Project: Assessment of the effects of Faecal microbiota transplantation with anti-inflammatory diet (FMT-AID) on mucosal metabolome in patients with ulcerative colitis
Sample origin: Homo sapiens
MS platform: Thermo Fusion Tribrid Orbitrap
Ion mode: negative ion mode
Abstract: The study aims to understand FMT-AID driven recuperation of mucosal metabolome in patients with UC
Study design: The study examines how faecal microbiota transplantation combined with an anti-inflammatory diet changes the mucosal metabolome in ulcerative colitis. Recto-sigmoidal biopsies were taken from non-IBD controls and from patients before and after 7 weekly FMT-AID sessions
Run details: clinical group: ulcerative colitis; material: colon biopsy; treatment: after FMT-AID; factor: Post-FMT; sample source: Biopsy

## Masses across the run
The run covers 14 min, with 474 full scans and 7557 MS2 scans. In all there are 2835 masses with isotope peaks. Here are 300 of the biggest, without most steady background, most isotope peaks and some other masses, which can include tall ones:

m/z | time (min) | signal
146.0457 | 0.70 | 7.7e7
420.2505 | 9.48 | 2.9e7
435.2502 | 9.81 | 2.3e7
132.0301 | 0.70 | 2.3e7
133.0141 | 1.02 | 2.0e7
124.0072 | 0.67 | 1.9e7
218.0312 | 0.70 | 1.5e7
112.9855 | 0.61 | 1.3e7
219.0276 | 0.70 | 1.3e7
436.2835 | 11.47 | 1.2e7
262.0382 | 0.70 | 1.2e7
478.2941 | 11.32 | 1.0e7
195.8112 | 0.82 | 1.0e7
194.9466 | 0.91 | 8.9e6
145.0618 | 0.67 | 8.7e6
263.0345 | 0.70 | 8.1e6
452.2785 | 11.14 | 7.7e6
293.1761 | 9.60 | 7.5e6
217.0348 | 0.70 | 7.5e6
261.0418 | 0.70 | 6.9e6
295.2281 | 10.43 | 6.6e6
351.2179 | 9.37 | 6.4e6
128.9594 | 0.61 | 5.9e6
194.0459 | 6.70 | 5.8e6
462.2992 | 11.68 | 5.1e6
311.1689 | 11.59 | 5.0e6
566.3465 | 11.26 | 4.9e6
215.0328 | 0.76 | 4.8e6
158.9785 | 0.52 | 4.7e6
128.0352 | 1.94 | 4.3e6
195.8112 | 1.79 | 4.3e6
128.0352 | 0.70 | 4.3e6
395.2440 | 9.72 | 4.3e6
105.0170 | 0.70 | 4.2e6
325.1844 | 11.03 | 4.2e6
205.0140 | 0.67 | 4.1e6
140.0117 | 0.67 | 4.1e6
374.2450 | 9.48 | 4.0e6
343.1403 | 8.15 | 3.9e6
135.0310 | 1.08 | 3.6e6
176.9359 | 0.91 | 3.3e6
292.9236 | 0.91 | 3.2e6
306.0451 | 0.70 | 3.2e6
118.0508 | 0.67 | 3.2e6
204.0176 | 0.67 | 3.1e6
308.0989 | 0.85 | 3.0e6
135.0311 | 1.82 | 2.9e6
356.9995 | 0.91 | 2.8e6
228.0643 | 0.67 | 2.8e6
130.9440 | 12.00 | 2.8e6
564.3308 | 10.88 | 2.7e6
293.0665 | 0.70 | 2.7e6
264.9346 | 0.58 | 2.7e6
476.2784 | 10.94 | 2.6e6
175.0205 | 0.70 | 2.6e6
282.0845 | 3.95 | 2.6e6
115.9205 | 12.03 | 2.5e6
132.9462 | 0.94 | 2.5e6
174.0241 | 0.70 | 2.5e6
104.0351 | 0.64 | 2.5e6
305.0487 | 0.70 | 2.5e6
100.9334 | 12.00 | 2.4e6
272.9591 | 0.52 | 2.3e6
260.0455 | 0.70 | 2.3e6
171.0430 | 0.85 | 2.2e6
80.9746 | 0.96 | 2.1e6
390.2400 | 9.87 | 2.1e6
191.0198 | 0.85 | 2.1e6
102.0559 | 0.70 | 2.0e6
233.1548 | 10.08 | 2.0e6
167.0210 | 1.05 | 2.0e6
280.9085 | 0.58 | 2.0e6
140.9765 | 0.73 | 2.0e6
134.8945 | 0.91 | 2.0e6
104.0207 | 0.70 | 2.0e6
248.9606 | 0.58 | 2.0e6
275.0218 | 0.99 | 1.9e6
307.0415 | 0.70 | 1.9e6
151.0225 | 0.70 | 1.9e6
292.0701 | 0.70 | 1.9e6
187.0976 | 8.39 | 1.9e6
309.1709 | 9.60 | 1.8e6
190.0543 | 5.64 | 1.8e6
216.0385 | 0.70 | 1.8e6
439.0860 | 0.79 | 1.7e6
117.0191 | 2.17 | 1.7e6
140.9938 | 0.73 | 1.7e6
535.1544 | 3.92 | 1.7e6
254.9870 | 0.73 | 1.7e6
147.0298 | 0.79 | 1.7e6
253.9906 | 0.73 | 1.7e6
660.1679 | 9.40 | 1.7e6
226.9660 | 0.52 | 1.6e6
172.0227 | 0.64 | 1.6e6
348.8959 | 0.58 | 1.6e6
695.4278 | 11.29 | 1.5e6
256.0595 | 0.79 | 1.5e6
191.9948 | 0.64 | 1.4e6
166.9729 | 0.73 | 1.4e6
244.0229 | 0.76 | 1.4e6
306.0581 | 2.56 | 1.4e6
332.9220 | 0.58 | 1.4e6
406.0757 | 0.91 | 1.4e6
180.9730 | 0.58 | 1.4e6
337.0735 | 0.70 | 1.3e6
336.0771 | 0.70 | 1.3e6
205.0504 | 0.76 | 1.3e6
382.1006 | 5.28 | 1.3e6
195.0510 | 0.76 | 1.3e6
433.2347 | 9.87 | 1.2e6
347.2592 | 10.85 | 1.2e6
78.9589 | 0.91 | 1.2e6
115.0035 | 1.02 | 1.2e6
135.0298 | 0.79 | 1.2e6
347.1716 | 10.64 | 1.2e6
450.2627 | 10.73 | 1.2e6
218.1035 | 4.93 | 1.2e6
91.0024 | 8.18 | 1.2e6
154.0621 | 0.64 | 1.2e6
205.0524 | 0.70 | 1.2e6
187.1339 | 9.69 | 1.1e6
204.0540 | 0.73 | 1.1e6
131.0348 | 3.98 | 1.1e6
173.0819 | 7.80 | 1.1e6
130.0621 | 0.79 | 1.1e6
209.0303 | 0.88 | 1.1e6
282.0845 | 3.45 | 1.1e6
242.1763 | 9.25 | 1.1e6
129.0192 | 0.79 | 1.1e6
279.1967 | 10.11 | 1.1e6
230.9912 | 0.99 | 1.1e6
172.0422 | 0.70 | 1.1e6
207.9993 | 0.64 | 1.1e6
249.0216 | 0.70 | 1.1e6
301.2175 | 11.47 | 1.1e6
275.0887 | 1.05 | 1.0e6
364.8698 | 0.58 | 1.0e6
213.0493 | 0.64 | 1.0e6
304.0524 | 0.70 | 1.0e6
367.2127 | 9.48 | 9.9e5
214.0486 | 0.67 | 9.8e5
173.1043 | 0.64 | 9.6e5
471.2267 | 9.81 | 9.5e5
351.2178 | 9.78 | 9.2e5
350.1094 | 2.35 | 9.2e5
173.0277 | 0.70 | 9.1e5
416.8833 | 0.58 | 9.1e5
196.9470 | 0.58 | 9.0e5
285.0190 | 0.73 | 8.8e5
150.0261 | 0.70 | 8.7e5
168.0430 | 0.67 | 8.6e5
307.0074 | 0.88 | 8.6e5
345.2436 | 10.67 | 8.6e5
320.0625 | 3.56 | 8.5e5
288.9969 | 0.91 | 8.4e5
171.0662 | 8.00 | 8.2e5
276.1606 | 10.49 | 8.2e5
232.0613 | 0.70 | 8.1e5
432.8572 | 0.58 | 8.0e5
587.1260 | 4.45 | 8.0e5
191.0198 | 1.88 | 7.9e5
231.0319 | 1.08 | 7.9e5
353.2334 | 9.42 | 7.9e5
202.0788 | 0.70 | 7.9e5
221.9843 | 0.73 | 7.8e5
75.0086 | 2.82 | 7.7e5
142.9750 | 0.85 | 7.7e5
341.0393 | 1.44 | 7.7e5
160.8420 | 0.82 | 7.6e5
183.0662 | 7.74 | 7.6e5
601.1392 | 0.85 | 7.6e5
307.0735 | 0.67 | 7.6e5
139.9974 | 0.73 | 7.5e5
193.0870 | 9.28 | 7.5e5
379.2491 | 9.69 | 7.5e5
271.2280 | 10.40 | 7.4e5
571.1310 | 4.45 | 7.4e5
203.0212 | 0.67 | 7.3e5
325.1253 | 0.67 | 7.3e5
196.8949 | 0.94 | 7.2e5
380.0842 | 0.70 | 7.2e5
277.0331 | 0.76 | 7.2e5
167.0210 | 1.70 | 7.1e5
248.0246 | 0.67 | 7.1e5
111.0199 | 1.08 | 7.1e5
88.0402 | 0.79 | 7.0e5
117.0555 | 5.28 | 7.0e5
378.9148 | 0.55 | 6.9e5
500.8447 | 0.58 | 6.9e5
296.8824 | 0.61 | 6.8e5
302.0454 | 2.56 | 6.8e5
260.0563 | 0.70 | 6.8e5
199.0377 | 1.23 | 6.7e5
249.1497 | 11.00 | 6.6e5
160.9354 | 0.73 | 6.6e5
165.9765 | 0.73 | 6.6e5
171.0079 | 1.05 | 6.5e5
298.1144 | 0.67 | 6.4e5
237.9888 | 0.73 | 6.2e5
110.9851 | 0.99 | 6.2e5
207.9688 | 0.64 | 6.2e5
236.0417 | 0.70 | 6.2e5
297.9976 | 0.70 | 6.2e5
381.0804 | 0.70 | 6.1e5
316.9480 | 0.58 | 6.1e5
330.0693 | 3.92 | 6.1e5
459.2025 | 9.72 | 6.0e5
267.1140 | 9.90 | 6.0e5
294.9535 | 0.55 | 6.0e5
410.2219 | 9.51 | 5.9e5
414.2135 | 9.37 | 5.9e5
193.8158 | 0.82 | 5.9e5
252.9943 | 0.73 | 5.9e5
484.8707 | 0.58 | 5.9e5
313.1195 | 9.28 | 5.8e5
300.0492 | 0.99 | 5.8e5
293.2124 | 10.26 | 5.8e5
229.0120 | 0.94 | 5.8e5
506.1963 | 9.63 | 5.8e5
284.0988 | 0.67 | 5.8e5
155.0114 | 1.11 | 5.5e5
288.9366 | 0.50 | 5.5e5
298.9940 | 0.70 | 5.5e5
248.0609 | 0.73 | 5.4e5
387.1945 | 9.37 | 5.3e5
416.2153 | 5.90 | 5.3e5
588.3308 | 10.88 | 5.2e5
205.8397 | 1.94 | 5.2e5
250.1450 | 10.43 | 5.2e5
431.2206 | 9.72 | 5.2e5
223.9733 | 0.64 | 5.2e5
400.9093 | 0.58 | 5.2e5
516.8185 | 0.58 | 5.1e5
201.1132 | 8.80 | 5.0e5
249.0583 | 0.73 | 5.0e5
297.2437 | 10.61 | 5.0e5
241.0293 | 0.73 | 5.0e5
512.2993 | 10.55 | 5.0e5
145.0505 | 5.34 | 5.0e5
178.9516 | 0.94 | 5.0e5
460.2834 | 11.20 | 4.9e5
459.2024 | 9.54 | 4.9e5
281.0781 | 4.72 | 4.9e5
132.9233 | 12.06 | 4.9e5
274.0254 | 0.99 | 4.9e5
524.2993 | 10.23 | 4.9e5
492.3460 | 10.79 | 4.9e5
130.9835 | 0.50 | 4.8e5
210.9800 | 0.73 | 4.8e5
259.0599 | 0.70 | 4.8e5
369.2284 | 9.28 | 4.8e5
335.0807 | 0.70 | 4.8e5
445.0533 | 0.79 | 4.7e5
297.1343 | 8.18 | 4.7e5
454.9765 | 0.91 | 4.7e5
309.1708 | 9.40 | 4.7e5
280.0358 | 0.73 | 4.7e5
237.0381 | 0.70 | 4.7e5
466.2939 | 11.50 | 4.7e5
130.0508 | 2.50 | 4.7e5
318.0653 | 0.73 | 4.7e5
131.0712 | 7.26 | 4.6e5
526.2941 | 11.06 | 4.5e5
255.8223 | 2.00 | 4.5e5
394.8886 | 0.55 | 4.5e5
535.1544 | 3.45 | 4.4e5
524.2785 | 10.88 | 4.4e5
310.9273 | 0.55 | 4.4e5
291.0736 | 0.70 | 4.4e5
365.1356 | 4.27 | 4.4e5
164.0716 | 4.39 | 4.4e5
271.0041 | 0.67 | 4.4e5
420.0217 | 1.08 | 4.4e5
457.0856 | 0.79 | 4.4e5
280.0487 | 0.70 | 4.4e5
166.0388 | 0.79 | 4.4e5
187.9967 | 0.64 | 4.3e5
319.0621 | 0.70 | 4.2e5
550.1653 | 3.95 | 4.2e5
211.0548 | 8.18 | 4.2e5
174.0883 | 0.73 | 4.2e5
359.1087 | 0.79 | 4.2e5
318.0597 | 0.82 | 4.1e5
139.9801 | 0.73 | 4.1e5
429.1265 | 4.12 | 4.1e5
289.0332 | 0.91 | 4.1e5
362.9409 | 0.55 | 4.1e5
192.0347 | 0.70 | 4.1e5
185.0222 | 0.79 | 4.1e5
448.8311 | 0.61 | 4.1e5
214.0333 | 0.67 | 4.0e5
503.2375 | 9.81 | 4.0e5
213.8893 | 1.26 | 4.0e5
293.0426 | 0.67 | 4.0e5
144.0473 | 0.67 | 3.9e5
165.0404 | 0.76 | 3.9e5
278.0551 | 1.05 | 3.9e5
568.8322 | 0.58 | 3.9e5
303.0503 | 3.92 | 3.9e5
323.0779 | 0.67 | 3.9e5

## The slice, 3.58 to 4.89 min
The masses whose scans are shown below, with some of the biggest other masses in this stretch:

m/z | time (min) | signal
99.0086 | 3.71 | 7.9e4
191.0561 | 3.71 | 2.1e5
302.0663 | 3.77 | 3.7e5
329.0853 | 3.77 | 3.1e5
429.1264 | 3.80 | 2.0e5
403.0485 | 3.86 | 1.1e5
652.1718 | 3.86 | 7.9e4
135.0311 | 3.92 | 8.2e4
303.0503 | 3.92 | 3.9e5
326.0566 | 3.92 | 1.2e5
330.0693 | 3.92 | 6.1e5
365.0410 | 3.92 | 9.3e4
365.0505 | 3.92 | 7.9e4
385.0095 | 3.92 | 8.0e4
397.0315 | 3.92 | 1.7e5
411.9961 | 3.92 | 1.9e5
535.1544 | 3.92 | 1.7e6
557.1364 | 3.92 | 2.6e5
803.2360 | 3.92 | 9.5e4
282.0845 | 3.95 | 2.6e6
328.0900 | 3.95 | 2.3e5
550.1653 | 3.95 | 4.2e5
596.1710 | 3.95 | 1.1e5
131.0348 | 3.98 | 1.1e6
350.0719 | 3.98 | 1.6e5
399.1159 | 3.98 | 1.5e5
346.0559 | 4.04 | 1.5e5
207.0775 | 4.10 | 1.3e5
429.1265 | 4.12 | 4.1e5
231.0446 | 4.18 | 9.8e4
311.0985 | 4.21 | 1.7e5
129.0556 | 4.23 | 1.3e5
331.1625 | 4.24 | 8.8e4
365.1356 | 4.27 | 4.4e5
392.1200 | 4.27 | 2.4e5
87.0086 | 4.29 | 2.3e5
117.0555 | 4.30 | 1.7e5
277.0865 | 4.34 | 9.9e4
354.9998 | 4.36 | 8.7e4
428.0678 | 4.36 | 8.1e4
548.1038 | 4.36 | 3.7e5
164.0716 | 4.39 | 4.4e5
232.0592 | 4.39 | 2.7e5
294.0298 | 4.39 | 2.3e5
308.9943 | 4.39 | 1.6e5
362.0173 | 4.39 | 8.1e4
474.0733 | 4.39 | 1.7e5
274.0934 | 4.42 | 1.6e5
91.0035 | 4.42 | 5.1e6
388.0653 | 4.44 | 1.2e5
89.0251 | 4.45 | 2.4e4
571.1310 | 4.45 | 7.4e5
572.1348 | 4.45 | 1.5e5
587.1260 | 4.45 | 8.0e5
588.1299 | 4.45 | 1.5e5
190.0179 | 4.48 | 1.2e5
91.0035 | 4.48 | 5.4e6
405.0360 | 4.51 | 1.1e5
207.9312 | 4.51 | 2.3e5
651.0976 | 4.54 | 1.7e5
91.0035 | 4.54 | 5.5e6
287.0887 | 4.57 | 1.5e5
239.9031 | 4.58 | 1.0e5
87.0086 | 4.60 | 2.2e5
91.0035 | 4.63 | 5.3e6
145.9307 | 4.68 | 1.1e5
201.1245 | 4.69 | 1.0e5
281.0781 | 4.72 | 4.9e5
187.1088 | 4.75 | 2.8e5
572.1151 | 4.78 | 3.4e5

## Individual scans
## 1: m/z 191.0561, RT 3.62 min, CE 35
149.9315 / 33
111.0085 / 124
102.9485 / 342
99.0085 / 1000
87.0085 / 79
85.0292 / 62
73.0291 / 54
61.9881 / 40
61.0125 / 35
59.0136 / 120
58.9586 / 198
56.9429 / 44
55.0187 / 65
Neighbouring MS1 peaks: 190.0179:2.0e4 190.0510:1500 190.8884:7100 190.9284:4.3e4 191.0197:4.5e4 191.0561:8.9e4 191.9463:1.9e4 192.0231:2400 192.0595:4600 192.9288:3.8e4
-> The ion is C7H11O6-.
Peaks:
- 55.0187 C3H3O- (C4H8O5 lost)
- 59.0136 C2H3O2- (C5H8O4 lost)
- 73.0291 C3H5O2- (C4H6O4 lost)
- 85.0292 C4H5O2- (C3H6O4 lost)
- 87.0085 C3H3O3- (C4H8O3 lost)
- 99.0085 C4H3O3- (C3H8O3 lost)
- 111.0085 C5H3O3-

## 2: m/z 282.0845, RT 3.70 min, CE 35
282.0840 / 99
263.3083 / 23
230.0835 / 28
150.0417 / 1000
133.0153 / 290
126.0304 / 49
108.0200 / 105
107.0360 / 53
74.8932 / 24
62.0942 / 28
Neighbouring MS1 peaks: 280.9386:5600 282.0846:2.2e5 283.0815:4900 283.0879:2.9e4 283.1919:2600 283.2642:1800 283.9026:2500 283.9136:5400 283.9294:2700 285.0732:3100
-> C10H13N5O5, seen as [M-H]-. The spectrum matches Guanosine, N=c1nc(O)c2ncn(C3OC(CO)C(O)C3O)c2[nH]1 (MSI level 2).
Peaks:
- 107.0360 C4H3N4- (C6H9NO5 lost)
- 108.0200 C4H2N3O- (C6H10N2O4 lost)
- 126.0304 C4H4N3O2- (C6H8N2O3 lost)
- 150.0417 C5H4N5O- (C5H8O4 lost)
- 282.0840 precursor

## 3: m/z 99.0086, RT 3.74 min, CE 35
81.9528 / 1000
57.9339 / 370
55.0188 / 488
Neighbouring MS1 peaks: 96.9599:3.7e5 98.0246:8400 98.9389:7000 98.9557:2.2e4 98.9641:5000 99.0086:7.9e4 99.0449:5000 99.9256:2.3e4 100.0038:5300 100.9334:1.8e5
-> Tentative composition C4H3O3-.

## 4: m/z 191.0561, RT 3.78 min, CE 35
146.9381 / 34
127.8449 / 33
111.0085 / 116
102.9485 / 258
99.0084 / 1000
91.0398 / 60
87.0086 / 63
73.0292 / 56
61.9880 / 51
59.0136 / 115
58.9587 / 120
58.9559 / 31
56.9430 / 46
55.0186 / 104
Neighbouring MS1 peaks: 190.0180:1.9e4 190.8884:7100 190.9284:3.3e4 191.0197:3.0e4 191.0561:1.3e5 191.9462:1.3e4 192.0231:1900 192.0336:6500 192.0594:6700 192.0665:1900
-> The ion is C7H11O6-.
Peaks:
- 55.0186 C3H3O- (C4H8O5 lost)
- 59.0136 C2H3O2- (C5H8O4 lost)
- 73.0292 C3H5O2- (C4H6O4 lost)
- 87.0086 C3H3O3- (C4H8O3 lost)
- 91.0398 C3H7O3- (C4H4O3 lost)
- 99.0084 C4H3O3- (C3H8O3 lost)
- 111.0085 C5H3O3-

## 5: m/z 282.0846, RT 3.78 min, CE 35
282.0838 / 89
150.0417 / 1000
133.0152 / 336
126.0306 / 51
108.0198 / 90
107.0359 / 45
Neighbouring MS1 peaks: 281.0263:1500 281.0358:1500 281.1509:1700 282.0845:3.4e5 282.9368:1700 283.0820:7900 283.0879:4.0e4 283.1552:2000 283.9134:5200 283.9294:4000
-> C10H13N5O5, seen as [M-H]-. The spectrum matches Guanosine, N=c1nc(O)c2ncn(C3OC(CO)C(O)C3O)c2[nH]1 (MSI level 2).
Peaks:
- 107.0359 C4H3N4- (C6H9NO5 lost)
- 108.0198 C4H2N3O- (C6H10N2O4 lost)
- 126.0306 C4H4N3O2- (C6H8N2O3 lost)
- 150.0417 C5H4N5O- (C5H8O4 lost)
- 282.0838 precursor

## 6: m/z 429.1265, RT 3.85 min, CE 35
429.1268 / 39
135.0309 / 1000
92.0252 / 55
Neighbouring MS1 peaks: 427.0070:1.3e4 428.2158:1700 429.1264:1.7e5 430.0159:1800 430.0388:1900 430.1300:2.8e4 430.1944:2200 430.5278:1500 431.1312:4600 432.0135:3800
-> Likely formula C16H22N4O10 ([M-H]-, ion C16H21N4O10-).
Ranked candidates for C16H22N4O10 [M-H]-:
- O=c1[nH]cnc2c1ncn2C1OC(CO)C(OC2OC(CO)C(O)C(O)C2O)C1O (0.20)
- O=c1[nH]cnc2c1ncn2C1OC(CO)C(O)C1OC1OC(CO)C(O)C(O)C1O (0.05)
- O=c1[nH]cnc2c1ncn2C1(C2OC(CO)C(O)C(O)C2O)OC(CO)C(O)C1O (0.03)
- not listed (0.72)
Peaks:
- 92.0252 C4H2N3-
- 135.0309 C5H3N4O-
- 429.1268 precursor

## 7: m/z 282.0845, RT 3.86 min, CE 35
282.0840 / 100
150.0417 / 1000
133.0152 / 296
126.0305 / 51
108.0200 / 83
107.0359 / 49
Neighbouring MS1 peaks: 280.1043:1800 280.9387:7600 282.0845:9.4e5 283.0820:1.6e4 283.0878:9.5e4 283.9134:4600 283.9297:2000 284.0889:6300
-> Neutral formula C10H13N5O5 ([M-H]-); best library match Guanosine, SMILES C1(CO)OC(n2cnc3c(O)nc(=N)[nH]c32)C(O)C1O.
Peaks:
- 107.0359 C4H3N4- (C6H9NO5 lost)
- 108.0200 C4H2N3O- (C6H10N2O4 lost)
- 126.0305 C4H4N3O2- (C6H8N2O3 lost)
- 150.0417 C5H4N5O- (C5H8O4 lost)
- 282.0840 precursor

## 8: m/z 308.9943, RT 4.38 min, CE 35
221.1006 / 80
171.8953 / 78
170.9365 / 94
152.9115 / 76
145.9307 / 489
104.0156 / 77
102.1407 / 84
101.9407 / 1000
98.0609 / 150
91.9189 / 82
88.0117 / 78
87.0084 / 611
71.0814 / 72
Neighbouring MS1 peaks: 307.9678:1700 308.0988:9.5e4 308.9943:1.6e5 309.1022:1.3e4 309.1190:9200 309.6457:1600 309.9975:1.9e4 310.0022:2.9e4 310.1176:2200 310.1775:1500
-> Reads as inorganic or metal-containing ion.

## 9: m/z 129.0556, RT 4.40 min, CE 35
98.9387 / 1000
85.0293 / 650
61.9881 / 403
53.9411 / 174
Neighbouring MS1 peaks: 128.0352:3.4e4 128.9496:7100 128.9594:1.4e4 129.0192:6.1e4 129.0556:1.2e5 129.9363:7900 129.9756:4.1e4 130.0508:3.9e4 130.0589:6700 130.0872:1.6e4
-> Tentative composition C6H9O3-. Some main peaks are unassigned, so the spectrum may be mixed.

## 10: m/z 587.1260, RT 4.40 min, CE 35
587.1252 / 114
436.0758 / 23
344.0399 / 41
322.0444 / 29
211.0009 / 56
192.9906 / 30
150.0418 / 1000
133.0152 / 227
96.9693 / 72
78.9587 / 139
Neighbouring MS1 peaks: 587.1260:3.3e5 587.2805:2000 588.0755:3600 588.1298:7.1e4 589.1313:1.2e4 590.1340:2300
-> Tentatively Nc1ccn(C2OC(COP(=O)(O)OC3C(CO)OC(n4cnc5c(=O)[nH]c(N)nc54)C3O)C(O)C2O)c(=O)n1 or a related isomer (C19H25N8O12P, [M-H]-).
Ranked candidates for C19H25N8O12P [M-H]-:
- Nc1ccn(C2OC(COP(=O)(O)OC3C(CO)OC(n4cnc5c(=O)[nH]c(N)nc54)C3O)C(O)C2O)c(=O)n1 (0.42)
- Nc1ccn(C2OC(CO)C(OP(=O)(O)OCC3OC(n4cnc5c(=O)[nH]c(N)nc54)C(O)C3O)C2O)c(=O)n1 (0.24)
- N=c1ccn(C2OC(CO)C(O)C2OP(=O)(O)OCC2OC(n3cnc4c(O)nc(=N)[nH]c43)C(O)C2O)c(O)n1 (0.08)
- Nc1ccn(C2OC(COP(=O)(O)OC3C(O)C(CO)OC3n3cnc4c(=O)[nH]c(N)nc43)C(O)C2O)c(=O)n1 (0.04)
- Nc1ccn(C2OC(COP(=O)(O)OCC3OC(n4cnc5c(=O)[nH]c(N)nc54)C(O)C3O)C(O)C2O)c(=O)n1 (0.04)
- not listed (0.18)
Peaks:
- 78.9587 O3P-
- 96.9693 H2O4P-
- 150.0418 C5H4N5O-
- 211.0009 C5H8O7P-
- 587.1252 precursor

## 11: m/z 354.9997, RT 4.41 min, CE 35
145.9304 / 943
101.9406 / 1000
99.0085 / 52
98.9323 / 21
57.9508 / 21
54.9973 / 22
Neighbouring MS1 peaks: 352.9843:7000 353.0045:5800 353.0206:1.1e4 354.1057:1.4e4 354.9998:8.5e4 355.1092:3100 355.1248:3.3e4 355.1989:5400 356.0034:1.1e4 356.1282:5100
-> Reads as inorganic or metal-containing ion.

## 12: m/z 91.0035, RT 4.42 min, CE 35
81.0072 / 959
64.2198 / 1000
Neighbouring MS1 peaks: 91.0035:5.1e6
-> Reads as inorganic or metal-containing ion. A better scan would help confirm this.

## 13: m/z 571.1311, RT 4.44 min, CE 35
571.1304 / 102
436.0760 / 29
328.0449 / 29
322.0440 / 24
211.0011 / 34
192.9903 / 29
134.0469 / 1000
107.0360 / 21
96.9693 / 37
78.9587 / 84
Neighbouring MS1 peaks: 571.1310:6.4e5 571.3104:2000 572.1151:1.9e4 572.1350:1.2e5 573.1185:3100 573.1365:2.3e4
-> Tentatively Nc1ccn(C2OC(COP(=O)(O)OC3C(CO)OC(n4cnc5c(N)ncnc54)C3O)C(O)C2O)c(=O)n1 or a related isomer (C19H25N8O11P, [M-H]-).
Ranked candidates for C19H25N8O11P [M-H]-:
- Nc1ccn(C2OC(COP(=O)(O)OC3C(CO)OC(n4cnc5c(N)ncnc54)C3O)C(O)C2O)c(=O)n1 (0.28)
- CpA, Nc1ccn(C2OC(CO)C(OP(=O)(O)OCC3OC(n4cnc5c(N)ncnc54)C(O)C3O)C2O)c(=O)n1 (0.20)
- Nc1ccn(C2OC(CO)C(O)C2OP(=O)(O)OCC2OC(n3cnc4c(N)ncnc43)C(O)C2O)c(=O)n1 (0.13)
- Nc1ccn(C2OC(COP(=O)(O)OC3C(O)C(CO)OC3n3cnc4c(N)ncnc43)C(O)C2O)c(=O)n1 (0.07)
- not listed (0.32)
Peaks:
- 78.9587 O3P-
- 134.0469 C5H4N5-
- 571.1304 precursor

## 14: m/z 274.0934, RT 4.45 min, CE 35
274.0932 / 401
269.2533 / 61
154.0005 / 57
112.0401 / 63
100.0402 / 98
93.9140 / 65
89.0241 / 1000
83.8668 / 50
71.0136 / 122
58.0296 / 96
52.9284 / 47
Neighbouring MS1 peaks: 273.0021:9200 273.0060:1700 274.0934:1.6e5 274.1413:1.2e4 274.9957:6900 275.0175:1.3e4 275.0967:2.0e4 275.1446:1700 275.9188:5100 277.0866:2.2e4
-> Likely formula C11H17NO7 ([M-H]-, ion C11H16NO7-).
Ranked candidates for C11H17NO7 [M-H]-:
- CC(O)=NC1C2OCC(O2)C(O)C1OC(C)C(=O)O (0.43)
- CC(=O)NC1C2COC(O2)C(O)C1OC(C)C(=O)O (0.06)
- not listed (0.51)
Peaks:
- 58.0296 C2H4NO-
- 71.0136 C3H3O2-
- 89.0241 C3H5O3- (C8H11NO4 lost)
- 100.0402 C4H6NO2- (C7H10O5 lost)
- 112.0401 C5H6NO2- (C6H10O5 lost)
- 274.0932 precursor

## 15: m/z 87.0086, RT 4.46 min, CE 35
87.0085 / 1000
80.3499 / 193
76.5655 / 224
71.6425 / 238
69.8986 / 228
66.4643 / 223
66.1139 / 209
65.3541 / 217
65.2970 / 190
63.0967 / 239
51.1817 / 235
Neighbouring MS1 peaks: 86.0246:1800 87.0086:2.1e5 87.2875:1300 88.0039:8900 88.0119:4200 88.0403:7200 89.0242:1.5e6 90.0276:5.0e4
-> The ion is C3H3O3-. Possibly formed in the source. Some main peaks are unassigned, so the spectrum may be mixed.

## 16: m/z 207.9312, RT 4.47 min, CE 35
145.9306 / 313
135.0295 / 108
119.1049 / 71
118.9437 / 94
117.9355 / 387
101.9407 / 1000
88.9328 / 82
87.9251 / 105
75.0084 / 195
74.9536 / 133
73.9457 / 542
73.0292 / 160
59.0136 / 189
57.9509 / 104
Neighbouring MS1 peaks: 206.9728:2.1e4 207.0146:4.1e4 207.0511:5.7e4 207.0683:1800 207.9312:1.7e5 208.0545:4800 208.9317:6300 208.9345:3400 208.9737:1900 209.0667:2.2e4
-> Reads as inorganic or metal-containing ion.

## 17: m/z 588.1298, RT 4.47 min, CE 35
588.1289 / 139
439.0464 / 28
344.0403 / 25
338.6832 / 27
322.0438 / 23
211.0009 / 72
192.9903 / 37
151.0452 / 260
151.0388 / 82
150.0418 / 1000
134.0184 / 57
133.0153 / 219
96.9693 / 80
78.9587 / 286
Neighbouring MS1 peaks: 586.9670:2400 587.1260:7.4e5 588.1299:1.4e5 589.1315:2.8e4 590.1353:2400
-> Tentatively Nc1ccn(C2OC(COP(=O)(O)OC3C(CO)OC(n4cnc5c(=O)[nH]c(N)nc54)C3O)C(O)C2O)c(=O)n1 or a related isomer (C19H25N8O12P, [M-H]-). The selected precursor is its M+1 isotope peak.

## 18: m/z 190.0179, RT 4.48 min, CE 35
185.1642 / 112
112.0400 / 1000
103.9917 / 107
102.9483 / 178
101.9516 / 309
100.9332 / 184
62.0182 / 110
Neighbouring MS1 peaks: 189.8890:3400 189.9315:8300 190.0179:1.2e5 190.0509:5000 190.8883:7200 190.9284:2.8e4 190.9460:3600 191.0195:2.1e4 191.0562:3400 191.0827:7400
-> Likely formula C6H9NO4S ([M-H]-, ion C6H8NO4S-).

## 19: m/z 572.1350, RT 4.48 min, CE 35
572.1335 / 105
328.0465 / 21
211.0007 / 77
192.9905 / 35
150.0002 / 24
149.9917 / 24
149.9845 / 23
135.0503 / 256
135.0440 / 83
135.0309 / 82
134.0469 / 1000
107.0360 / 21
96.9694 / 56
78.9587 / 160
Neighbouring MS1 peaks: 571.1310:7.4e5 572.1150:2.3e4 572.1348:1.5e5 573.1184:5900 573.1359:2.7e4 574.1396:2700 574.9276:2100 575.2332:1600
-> Tentatively Nc1ccn(C2OC(COP(=O)(O)OC3C(CO)OC(n4cnc5c(N)ncnc54)C3O)C(O)C2O)c(=O)n1 or a related isomer (C19H25N8O11P, [M-H]-). The selected precursor is its M+1 isotope peak.

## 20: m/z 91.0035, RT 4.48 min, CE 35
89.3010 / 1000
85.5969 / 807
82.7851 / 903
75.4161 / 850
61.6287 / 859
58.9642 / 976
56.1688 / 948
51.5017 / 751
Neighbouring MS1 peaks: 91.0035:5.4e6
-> Reads as inorganic or metal-containing ion. A better scan would help confirm this.

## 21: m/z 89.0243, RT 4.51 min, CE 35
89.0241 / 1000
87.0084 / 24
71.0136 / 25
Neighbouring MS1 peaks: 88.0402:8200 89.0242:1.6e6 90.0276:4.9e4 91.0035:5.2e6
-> [M-H]- of C3H6O3; best candidate, uncertain: Lactic acid, CC(O)C(=O)O. A better scan would help confirm this.
Ranked candidates for C3H6O3 [M-H]-:
- Lactic acid, CC(O)C(=O)O (0.68)
- Dihydroxyacetone, O=C(CO)CO (0.09)
- not listed (0.23)
Peaks:
- 71.0136 C3H3O2- (H2O lost)
- 89.0241 precursor

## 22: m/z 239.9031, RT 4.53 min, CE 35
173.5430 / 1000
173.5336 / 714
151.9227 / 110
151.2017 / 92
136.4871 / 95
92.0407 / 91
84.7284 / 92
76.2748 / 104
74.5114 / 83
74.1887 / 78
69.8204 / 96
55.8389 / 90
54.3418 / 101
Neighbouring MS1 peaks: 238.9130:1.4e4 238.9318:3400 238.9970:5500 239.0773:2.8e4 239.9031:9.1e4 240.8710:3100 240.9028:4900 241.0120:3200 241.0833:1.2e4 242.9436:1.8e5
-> Tentative composition C6HCl3NO3-. A better scan would help confirm this. Some main peaks are unassigned, so the spectrum may be mixed.

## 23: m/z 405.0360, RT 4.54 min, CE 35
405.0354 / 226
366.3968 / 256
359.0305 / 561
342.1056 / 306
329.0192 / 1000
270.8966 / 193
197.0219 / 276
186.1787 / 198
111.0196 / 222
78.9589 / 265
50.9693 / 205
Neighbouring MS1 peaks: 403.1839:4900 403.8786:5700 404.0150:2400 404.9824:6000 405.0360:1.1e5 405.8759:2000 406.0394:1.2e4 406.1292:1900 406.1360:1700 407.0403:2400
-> Neutral losses: CH2O2 to 359.0305.

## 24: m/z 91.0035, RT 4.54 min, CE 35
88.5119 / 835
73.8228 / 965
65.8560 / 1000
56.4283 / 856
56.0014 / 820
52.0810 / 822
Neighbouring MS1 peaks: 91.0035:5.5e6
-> Reads as inorganic or metal-containing ion. A better scan would help confirm this.

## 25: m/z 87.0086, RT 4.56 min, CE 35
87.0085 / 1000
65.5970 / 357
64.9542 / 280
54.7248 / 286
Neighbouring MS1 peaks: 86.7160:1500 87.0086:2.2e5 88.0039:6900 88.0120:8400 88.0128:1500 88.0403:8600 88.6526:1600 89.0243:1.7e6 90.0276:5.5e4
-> The ion is C3H3O3-. Possibly formed in the source.

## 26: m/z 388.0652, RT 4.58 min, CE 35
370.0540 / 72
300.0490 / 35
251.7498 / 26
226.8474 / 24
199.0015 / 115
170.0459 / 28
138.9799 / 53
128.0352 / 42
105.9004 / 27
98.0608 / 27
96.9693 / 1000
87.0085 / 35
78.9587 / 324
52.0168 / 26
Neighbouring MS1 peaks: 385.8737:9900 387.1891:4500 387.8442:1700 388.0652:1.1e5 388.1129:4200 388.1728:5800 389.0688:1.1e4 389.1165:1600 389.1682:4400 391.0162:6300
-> [M-H]- of C11H20NO12P; best candidate, uncertain: 5-N-Acetyl-9-O-phospho-neuraminic acid, CC(=O)NC1C(O)CC(O)(C(=O)O)OC1C(O)C(O)COP(=O)(O)O.
Ranked candidates for C11H20NO12P [M-H]-:
- 5-N-Acetyl-9-O-phospho-neuraminic acid, CC(=O)NC1C(O)CC(O)(C(=O)O)OC1C(O)C(O)COP(=O)(O)O (0.69)
- CC(=O)NC(C(O)CC(=O)C(=O)O)C(O)C(O)C(O)COP(=O)(O)O (0.14)
- not listed (0.17)
Peaks:
- 78.9587 O3P-
- 96.9693 H2O4P-
- 128.0352 C5H6NO3-
- 138.9799 C2H4O5P-
- 199.0015 C4H8O7P- (C7H11NO5 lost)
- 370.0540 C11H17NO11P- (H2O lost)

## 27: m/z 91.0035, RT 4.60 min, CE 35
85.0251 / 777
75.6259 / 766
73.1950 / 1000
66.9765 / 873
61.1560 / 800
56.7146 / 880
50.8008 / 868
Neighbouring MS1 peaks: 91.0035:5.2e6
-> Reads as inorganic or metal-containing ion. A better scan would help confirm this.

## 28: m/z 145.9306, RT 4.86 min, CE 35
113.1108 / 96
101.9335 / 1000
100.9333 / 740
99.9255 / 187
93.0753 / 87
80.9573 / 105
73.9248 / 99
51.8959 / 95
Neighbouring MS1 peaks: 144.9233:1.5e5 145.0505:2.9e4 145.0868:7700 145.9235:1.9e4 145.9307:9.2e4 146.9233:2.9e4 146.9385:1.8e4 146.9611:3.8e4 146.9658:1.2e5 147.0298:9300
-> Reads as inorganic or metal-containing ion.

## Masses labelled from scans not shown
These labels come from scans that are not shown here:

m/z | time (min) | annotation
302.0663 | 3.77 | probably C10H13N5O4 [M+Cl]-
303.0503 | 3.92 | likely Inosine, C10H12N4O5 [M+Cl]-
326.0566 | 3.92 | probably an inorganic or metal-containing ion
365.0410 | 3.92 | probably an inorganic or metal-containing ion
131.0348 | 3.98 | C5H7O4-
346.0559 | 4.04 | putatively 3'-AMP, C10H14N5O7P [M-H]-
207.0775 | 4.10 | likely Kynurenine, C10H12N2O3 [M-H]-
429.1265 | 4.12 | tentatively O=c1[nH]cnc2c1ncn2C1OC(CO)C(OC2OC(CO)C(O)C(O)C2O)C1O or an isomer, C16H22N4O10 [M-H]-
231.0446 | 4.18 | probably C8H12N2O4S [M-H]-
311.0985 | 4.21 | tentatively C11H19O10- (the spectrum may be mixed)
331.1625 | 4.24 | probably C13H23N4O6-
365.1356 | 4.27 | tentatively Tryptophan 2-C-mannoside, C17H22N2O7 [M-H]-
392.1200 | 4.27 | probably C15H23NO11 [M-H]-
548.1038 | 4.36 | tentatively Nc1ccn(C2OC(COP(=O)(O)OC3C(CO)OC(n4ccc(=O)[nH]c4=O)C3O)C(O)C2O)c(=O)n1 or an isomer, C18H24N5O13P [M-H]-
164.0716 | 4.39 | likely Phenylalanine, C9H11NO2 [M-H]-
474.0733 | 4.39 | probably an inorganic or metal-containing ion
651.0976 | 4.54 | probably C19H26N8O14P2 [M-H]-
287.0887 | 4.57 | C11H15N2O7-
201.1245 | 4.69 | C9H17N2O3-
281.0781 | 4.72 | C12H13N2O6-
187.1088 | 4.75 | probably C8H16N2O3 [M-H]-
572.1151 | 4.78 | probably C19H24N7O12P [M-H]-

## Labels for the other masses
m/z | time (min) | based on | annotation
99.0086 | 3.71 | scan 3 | tentatively C4H3O3-
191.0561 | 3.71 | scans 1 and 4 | C7H11O6-
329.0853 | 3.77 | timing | probably [M+NO3]- of the molecule that gives 302.0663 (C10H13N5O4)
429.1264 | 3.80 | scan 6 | probably C16H22N4O10 [M-H]-
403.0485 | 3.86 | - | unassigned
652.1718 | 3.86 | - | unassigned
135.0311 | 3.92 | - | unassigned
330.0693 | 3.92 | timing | probably [M+NO3]- of the molecule that gives 303.0503 (likely Inosine)
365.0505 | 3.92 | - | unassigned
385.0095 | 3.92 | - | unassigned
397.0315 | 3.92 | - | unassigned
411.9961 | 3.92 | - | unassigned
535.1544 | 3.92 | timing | probably [2M-H]- of the molecule that gives 303.0503 (likely Inosine)
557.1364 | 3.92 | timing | probably [2M+Na-2H]- of the molecule that gives 303.0503 (likely Inosine)
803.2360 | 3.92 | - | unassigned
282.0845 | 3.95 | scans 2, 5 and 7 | putatively Guanosine, C10H13N5O5 [M-H]-
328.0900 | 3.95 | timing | probably [M+HCOO]- of the molecule that gives 282.0845 (putatively Guanosine)
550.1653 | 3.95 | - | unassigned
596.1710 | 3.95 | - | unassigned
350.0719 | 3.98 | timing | probably [M-H+HCOONa]- of the molecule that gives 282.0845 (putatively Guanosine)
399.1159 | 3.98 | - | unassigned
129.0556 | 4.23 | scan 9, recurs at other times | tentatively C6H9O3- (the spectrum may be mixed) (perhaps background, or a peak's tail)
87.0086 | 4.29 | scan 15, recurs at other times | probably C3H3O3- (the spectrum may be mixed) (perhaps background, or a peak's tail)
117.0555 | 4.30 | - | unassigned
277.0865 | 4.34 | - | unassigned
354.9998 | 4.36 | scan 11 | probably an inorganic or metal-containing ion
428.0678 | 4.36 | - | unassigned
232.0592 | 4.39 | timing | probably [M-H+HCOONa]- of the molecule that gives 164.0716 (likely Phenylalanine)
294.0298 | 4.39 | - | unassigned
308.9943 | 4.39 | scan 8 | probably an inorganic or metal-containing ion
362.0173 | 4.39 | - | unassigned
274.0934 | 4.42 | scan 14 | probably C11H17NO7 [M-H]-
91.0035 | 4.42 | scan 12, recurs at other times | probably an inorganic or metal-containing ion (perhaps background, or a peak's tail)
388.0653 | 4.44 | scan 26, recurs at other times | tentatively 5-N-Acetyl-9-O-phospho-neuraminic acid, C11H20NO12P [M-H]- (perhaps background, or a peak's tail)
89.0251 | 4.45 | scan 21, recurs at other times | tentatively Lactic acid, C3H6O3 [M-H]- (perhaps background, or a peak's tail)
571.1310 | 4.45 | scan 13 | tentatively Nc1ccn(C2OC(COP(=O)(O)OC3C(CO)OC(n4cnc5c(N)ncnc54)C3O)C(O)C2O)c(=O)n1 or an isomer, C19H25N8O11P [M-H]-
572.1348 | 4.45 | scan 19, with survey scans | probably an isotope peak of 571.1310
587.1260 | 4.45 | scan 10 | tentatively Nc1ccn(C2OC(COP(=O)(O)OC3C(CO)OC(n4cnc5c(=O)[nH]c(N)nc54)C3O)C(O)C2O)c(=O)n1 or an isomer, C19H25N8O12P [M-H]-
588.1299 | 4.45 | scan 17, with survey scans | probably an isotope peak of 587.1260
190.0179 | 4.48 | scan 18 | probably C6H9NO4S [M-H]-
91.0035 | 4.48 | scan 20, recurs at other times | probably an inorganic or metal-containing ion (perhaps background, or a peak's tail)
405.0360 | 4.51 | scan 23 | unassigned
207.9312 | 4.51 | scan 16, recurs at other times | probably an inorganic or metal-containing ion (perhaps background, or a peak's tail)
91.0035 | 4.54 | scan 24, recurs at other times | probably an inorganic or metal-containing ion (perhaps background, or a peak's tail)
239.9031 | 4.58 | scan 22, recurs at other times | tentatively C6HCl3NO3- (the spectrum may be mixed) (perhaps background, or a peak's tail)
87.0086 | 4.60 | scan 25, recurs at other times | probably C3H3O3- (perhaps background, or a peak's tail)
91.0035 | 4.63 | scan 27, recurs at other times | probably an inorganic or metal-containing ion (perhaps background, or a peak's tail)
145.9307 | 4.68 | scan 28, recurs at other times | probably an inorganic or metal-containing ion (perhaps background, or a peak's tail)

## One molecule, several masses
- At 3.77 min, 2 masses probably come from one molecule, C10H13N5O4: 302.0663 [M+Cl]- and 329.0853 [M+NO3]-.
- At 3.92 min, 4 masses probably come from one molecule, likely Inosine (C10H12N4O5): 303.0503 [M+Cl]-, 330.0693 [M+NO3]-, 535.1544 [2M-H]- and 557.1364 [2M+Na-2H]-.
- At 3.95 min, 3 masses probably come from one molecule, putatively Guanosine (C10H13N5O5): 282.0845 [M-H]-, 328.0900 [M+HCOO]- and 350.0719 [M-H+HCOONa]-.
- At 4.39 min, 2 masses probably come from one molecule, likely Phenylalanine (C9H11NO2): 164.0716 [M-H]- and 232.0592 [M-H+HCOONa]-.